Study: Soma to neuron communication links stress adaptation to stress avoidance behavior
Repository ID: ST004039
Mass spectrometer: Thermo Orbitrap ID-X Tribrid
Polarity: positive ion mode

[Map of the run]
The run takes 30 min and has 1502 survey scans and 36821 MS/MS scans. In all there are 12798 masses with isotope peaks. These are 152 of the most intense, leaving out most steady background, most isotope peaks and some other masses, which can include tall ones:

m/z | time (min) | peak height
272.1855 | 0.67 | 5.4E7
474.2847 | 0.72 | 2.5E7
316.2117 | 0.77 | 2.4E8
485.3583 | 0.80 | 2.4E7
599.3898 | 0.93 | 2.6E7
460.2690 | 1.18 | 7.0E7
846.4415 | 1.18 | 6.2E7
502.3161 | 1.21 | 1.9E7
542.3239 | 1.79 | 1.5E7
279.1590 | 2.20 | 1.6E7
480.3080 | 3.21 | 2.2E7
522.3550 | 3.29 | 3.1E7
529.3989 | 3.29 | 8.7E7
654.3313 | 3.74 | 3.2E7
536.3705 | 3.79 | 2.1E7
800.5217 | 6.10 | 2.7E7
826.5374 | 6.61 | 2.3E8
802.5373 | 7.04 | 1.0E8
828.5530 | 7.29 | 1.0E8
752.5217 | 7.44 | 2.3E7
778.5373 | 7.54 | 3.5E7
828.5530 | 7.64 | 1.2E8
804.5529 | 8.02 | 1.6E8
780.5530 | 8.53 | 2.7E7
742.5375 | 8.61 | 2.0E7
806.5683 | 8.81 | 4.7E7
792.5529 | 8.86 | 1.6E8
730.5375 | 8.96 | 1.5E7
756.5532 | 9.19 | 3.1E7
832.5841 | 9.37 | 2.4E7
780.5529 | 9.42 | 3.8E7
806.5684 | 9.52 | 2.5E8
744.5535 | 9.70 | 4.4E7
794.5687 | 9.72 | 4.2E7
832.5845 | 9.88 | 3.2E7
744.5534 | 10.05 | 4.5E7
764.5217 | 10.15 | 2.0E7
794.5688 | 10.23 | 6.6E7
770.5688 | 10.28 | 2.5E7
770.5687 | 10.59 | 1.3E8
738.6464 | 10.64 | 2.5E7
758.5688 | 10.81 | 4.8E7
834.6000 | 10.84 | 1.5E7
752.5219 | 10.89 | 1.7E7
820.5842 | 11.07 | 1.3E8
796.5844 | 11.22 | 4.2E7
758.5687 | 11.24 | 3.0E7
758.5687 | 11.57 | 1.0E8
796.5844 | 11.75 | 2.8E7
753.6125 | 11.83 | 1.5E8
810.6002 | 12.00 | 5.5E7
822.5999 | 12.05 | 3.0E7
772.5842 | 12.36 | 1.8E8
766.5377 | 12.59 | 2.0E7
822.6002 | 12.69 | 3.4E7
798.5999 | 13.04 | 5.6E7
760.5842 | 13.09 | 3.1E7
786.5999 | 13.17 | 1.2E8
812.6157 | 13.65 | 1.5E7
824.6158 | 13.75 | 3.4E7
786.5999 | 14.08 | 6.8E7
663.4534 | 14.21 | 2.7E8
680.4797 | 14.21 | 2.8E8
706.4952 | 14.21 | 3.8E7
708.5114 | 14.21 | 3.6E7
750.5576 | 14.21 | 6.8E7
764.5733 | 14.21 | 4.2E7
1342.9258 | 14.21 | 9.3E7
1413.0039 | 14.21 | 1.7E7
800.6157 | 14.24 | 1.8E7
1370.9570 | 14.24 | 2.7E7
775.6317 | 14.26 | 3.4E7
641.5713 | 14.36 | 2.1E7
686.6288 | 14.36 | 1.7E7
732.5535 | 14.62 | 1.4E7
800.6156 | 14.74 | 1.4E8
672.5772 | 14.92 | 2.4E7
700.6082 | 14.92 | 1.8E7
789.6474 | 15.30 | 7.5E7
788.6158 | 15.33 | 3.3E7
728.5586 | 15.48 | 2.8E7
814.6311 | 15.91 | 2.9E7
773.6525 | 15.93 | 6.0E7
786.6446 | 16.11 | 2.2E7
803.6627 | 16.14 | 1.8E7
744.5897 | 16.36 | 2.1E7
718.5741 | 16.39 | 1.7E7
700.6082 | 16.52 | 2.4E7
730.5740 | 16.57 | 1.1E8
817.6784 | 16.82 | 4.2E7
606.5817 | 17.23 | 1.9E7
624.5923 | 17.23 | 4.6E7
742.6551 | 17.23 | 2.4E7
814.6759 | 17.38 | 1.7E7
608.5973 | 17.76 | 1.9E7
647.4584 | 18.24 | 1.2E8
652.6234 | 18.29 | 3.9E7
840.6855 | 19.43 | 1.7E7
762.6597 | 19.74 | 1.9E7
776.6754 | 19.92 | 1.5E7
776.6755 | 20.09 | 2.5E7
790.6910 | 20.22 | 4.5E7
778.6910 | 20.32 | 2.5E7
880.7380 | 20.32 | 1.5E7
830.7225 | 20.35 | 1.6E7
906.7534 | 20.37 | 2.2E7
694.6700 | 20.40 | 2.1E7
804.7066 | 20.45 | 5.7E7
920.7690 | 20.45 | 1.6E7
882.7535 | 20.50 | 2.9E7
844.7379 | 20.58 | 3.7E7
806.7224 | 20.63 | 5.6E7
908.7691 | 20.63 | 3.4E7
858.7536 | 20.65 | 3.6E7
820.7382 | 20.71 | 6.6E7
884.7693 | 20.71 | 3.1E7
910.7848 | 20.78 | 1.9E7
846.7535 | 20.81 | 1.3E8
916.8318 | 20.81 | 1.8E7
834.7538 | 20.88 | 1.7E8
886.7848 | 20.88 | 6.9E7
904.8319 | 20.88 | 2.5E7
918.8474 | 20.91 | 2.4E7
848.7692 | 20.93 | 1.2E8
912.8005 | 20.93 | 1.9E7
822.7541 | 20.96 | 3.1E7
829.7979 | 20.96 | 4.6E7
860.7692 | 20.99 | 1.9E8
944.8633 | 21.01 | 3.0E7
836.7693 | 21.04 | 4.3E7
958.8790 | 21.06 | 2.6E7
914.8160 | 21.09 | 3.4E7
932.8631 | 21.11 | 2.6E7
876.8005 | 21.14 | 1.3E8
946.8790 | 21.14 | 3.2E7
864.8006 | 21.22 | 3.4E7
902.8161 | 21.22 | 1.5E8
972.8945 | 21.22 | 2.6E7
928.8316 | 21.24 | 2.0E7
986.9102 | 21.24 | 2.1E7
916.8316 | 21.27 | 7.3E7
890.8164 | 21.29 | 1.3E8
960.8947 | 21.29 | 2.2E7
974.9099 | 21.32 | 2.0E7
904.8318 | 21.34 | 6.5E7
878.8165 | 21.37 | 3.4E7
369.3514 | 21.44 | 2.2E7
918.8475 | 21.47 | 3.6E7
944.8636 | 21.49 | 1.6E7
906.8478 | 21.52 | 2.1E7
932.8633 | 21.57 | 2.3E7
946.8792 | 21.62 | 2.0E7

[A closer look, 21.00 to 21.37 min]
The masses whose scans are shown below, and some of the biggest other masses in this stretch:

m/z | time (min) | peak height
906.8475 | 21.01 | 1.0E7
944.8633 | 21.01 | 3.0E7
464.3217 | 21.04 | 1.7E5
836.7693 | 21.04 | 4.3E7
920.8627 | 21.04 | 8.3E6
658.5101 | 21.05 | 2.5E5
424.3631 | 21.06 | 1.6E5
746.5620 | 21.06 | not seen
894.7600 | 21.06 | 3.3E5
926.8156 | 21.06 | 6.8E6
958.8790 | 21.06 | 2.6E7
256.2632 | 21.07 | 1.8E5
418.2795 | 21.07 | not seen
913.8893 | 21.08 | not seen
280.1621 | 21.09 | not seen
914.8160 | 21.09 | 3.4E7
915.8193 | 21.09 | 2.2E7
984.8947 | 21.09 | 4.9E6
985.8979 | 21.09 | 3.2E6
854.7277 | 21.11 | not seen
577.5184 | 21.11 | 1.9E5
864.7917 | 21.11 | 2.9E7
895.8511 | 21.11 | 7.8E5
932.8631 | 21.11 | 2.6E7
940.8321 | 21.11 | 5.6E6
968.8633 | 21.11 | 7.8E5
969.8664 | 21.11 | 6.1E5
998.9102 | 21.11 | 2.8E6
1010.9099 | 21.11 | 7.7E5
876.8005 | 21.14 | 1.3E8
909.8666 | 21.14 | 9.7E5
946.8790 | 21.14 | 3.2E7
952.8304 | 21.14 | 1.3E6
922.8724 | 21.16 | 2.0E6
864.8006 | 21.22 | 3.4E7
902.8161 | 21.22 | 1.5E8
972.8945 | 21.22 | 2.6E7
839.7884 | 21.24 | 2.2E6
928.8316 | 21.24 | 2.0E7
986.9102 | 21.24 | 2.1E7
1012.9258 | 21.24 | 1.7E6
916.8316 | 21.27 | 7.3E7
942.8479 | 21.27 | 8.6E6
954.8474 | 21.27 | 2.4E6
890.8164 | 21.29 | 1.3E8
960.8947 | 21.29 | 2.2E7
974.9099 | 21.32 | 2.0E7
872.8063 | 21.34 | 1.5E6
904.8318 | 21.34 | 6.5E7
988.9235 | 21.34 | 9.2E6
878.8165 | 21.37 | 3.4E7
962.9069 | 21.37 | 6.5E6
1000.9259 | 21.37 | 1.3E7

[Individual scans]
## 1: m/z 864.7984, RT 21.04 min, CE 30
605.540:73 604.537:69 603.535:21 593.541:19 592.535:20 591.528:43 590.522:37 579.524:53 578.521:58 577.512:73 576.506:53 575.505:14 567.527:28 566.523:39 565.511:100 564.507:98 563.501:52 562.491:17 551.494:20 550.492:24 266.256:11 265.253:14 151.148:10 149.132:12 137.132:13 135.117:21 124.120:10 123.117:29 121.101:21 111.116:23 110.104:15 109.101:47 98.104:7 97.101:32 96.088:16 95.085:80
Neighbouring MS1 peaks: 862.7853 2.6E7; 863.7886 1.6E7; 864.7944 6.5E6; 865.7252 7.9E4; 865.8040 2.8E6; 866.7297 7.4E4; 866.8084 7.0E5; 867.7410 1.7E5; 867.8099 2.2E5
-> The ion is C54H106NO6+. A better scan would help confirm this.

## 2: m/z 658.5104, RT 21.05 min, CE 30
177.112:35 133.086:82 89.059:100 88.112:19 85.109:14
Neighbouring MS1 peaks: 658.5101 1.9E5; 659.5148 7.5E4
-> Ion formula probably C33H72NO11+. Estimated probability 0.63. Class: Organooxygen compounds.
Structure candidates for C33H68O11 [M+NH4]+, most likely first:
0.16 C13-Alcohol-10-ethoxylate, CCCCCCCCCCCCCOCCOCCOCCOCCOCCOCCOCCOCCOCCOCCO
0.84 something else
Peaks:
177.112: C8H17O4+
133.086: C6H13O3+
89.059: C4H9O2+

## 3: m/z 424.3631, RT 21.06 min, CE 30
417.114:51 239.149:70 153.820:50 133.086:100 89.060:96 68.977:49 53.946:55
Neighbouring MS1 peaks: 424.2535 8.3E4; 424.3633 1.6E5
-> Tentatively Laureth-5, CCCCCCCCCCCCOCCOCCOCCOCCOCCO or a related isomer (C22H46O6, [M+NH4]+). Estimated probability 0.51.
Peaks:
239.149: C10H23O6+

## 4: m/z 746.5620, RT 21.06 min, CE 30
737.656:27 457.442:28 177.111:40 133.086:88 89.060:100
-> Likely formula C37H76O13 ([M+NH4]+, ion C37H80NO13+). Estimated probability 0.72.
Structure candidates for C37H76O13 [M+NH4]+, most likely first:
0.18 CCCCCCCCCCCCCOCCOCCOCCOCCOCCOCCOCCOCCOCCOCCOCCOCCO
0.82 something else
Peaks:
177.111: C8H17O4+
133.086: C6H13O3+
89.060: C4H9O2+

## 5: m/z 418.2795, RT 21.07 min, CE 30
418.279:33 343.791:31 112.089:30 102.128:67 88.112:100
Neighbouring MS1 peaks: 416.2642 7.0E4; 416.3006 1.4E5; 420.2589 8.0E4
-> Ion formula probably C21H40NO7+. This ion alone may not settle the call. Estimated probability 0.78.
Peaks:
418.279: C21H40NO7+ (precursor)
102.128: C6H16N+
88.112: C5H14N+

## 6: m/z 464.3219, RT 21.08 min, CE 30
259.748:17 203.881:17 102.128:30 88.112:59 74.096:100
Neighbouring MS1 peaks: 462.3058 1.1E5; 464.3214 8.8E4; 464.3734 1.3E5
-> Low-mass fragments fit 102.128 C6H16N+, 88.112 C5H14N+, 74.096 C4H12N+. Formula candidates: C23H46NO8+, score 0.67. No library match. The spectrum may be mixed.

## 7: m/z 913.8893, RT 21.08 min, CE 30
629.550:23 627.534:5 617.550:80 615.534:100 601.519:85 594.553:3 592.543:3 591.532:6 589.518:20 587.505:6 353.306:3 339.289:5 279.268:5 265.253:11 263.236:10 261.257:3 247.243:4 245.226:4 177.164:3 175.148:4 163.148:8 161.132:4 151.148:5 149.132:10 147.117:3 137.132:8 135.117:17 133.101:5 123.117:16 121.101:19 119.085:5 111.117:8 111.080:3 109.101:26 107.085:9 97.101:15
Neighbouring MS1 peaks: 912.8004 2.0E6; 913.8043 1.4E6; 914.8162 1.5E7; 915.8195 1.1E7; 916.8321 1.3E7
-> Low-mass fragments fit 163.148 C12H19+, 149.132 C11H17+, 137.132 C10H17+, 135.117 C10H15+, 123.117 C9H15+, 121.101 C9H13+, 111.117 C8H15+, 109.101 C8H13+, 107.085 C8H11+, 97.101 C7H13+. Formula: undetermined. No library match.

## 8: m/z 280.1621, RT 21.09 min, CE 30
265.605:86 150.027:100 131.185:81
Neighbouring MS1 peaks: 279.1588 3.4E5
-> The ion is C16H23O4+. What was isolated is the M+1 isotope of that ion.

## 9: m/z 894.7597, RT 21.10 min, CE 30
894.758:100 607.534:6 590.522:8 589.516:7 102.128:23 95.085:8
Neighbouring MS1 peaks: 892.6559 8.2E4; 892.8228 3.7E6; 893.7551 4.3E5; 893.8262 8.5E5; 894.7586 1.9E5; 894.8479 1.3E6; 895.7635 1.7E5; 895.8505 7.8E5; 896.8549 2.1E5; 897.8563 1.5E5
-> Ion formula probably C56H102NaO6+. What was isolated is the M+1 isotope of that ion. The spectrum may be mixed.

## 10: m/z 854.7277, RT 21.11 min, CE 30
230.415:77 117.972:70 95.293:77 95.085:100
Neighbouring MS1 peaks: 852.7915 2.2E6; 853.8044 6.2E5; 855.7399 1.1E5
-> Ion formula probably C53H98NaO6+. What was isolated is the M+1 isotope of that ion.

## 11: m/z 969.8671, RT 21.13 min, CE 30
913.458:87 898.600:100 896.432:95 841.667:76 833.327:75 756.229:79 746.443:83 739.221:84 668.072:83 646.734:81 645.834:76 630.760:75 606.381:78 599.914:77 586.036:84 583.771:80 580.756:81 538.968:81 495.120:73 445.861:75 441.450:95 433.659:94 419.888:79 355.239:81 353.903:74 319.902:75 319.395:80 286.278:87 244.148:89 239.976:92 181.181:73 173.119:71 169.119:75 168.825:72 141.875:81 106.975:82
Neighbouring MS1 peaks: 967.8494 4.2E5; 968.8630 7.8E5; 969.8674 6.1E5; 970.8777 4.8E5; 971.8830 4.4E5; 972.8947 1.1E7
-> Ion formula probably C62H114NO6+. What was isolated is the M+1 isotope of that ion.

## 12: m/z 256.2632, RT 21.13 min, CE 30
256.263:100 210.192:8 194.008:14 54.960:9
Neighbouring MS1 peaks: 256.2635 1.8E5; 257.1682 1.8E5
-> Ion formula probably C16H34NO+. May be an in-source fragment.

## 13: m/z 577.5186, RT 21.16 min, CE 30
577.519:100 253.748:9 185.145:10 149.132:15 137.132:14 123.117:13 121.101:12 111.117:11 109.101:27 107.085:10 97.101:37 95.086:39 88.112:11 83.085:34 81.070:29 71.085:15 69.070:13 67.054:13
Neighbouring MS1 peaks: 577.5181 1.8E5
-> The ion is C37H69O4+. Estimated probability 1.00.
Peaks:
577.519: C37H69O4+ (precursor)
149.132: C11H17+
137.132: C10H17+
123.117: C9H15+
121.101: C9H13+
111.117: C8H15+
109.101: C8H13+
107.085: C8H11+
97.101: C7H13+
95.086: C7H11+
83.085: C6H11+
81.070: C6H9+
71.085: C5H11+
69.070: C5H9+
67.054: C5H7+

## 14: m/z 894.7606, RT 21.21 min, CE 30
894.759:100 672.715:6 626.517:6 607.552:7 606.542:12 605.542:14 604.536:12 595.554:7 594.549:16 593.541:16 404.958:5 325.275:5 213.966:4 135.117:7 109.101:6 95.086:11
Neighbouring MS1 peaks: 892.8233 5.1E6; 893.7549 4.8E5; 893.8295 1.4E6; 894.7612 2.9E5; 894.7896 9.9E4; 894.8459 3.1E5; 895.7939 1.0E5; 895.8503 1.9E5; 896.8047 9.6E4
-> Ion formula probably C56H102NaO6+. What was isolated is the M+1 isotope of that ion. The spectrum may be mixed.

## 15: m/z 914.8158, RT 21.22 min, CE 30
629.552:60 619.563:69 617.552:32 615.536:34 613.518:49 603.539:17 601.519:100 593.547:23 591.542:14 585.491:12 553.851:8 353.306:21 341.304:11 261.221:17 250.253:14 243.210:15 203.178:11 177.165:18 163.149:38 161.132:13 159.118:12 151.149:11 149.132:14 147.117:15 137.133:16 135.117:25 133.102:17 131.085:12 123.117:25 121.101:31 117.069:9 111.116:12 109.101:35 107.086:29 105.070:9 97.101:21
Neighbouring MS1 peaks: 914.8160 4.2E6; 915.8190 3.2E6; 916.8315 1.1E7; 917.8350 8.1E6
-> Likely formula C58H104O6 ([M+NH4]+, ion C58H108NO6+). Estimated probability 0.99. Class: Glycerolipids.
Peaks:
613.518: C40H69O4+
601.519: C39H69O4+
593.547: C38H73O4+
341.304: C21H41O3+
261.221: C18H29O+
250.253: C17H32N+
243.210: C18H27+
203.178: C15H23+
163.149: C12H19+
161.132: C12H17+
149.132: C11H17+
147.117: C11H15+
137.133: C10H17+
135.117: C10H15+
133.102: C10H13+
131.085: C10H11+
123.117: C9H15+
121.101: C9H13+
117.069: C9H9+
111.116: C8H15+
109.101: C8H13+
107.086: C8H11+
105.070: C8H9+
97.101: C7H13+

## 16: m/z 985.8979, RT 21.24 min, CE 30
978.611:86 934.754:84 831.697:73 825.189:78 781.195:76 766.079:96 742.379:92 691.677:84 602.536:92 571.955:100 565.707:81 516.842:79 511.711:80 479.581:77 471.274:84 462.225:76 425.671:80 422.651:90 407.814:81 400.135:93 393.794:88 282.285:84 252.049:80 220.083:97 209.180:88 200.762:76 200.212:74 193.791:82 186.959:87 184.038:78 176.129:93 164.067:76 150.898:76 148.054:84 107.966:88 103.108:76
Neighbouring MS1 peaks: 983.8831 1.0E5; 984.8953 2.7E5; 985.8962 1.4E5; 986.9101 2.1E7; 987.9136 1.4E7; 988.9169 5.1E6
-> Ion formula probably C63H118NO6+. What was isolated is the M+1 isotope of that ion.

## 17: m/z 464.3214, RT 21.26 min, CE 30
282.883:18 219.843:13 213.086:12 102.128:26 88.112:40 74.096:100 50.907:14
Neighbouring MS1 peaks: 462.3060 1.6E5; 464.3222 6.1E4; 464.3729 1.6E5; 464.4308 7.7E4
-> Low-mass fragments fit 102.128 C6H16N+, 88.112 C5H14N+, 74.096 C4H12N+. Formula candidates: C23H46NO8+, score 0.54. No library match. The spectrum may be mixed.

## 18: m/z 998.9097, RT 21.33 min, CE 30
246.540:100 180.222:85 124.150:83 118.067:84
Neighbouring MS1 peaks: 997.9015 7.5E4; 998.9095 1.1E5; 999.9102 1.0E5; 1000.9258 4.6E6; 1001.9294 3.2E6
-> Ion formula probably C64H120NO6+. A better scan would help confirm this. Some main peaks are unassigned, so the spectrum may be mixed.

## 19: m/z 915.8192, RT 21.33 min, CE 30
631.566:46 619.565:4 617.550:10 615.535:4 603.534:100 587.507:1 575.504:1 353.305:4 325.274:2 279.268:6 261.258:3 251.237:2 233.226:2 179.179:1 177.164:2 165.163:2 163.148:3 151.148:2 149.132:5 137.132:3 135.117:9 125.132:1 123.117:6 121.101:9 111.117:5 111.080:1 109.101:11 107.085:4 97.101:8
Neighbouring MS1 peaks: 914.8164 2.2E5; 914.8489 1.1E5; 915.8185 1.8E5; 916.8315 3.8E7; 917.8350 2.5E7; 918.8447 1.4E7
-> Ion formula probably C58H108NO6+.

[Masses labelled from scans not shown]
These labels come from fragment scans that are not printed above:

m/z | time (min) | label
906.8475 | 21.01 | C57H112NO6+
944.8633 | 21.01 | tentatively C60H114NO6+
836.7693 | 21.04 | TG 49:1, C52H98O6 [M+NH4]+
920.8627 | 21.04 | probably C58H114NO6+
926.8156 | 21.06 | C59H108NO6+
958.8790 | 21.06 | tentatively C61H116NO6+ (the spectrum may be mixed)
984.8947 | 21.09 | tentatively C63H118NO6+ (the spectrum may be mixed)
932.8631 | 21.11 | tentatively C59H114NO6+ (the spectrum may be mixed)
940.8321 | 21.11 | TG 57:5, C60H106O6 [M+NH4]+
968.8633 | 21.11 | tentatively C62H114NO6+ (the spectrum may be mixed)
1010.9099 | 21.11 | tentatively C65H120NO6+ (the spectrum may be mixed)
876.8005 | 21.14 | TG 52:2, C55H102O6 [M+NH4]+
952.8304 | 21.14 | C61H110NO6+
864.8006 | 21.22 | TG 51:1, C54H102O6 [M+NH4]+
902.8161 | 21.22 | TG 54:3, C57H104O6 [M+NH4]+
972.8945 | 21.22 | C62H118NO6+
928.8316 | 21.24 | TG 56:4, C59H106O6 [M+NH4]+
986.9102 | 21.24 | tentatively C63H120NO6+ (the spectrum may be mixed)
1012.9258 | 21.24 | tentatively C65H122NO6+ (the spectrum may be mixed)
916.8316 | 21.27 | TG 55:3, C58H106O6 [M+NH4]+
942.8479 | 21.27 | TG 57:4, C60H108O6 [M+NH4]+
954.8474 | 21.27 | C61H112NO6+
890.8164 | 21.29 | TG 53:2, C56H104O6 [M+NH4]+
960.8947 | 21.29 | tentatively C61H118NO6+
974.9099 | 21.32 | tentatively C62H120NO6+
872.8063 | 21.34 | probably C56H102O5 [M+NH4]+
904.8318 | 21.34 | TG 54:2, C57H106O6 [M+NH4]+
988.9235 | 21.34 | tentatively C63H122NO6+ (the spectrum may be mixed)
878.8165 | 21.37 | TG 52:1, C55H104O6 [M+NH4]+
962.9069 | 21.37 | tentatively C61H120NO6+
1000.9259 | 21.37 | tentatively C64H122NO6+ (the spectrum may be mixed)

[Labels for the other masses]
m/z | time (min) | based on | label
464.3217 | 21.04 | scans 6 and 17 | unknown
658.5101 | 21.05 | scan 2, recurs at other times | tentatively C33H72NO11+ (perhaps background, or a peak's tail)
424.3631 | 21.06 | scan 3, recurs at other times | tentatively Laureth-5 or an isomer, C22H46O6 [M+NH4]+, usually a lab contaminant (perhaps background, or a peak's tail)
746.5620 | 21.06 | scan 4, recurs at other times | probably C37H76O13 [M+NH4]+ (not in the survey scan, so doubtful) (perhaps background, or a peak's tail)
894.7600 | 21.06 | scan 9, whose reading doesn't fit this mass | unknown
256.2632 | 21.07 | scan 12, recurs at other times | tentatively C16H34NO+ (perhaps background, or a peak's tail)
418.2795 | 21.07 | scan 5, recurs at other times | tentatively C21H40NO7+ (not in the survey scan, so doubtful) (perhaps background, or a peak's tail)
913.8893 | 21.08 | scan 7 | unknown
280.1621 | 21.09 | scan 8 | perhaps an isotope peak of C16H23O4+ (not in the survey scan, so doubtful)
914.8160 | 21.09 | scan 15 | probably C58H104O6 [M+NH4]+
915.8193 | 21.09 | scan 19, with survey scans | probably an isotope peak of 914.8160
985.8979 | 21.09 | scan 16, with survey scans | probably an isotope peak of 984.8947
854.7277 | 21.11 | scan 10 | perhaps an isotope peak of C53H98NaO6+ (not in the survey scan, so doubtful)
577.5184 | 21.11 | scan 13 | C37H69O4+
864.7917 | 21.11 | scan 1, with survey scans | probably an isotope peak of 862.7850, and not the ion that its scan alone suggests
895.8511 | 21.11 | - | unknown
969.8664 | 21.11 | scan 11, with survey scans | probably an isotope peak of 968.8633
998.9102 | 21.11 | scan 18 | tentatively C64H120NO6+ (the spectrum may be mixed)
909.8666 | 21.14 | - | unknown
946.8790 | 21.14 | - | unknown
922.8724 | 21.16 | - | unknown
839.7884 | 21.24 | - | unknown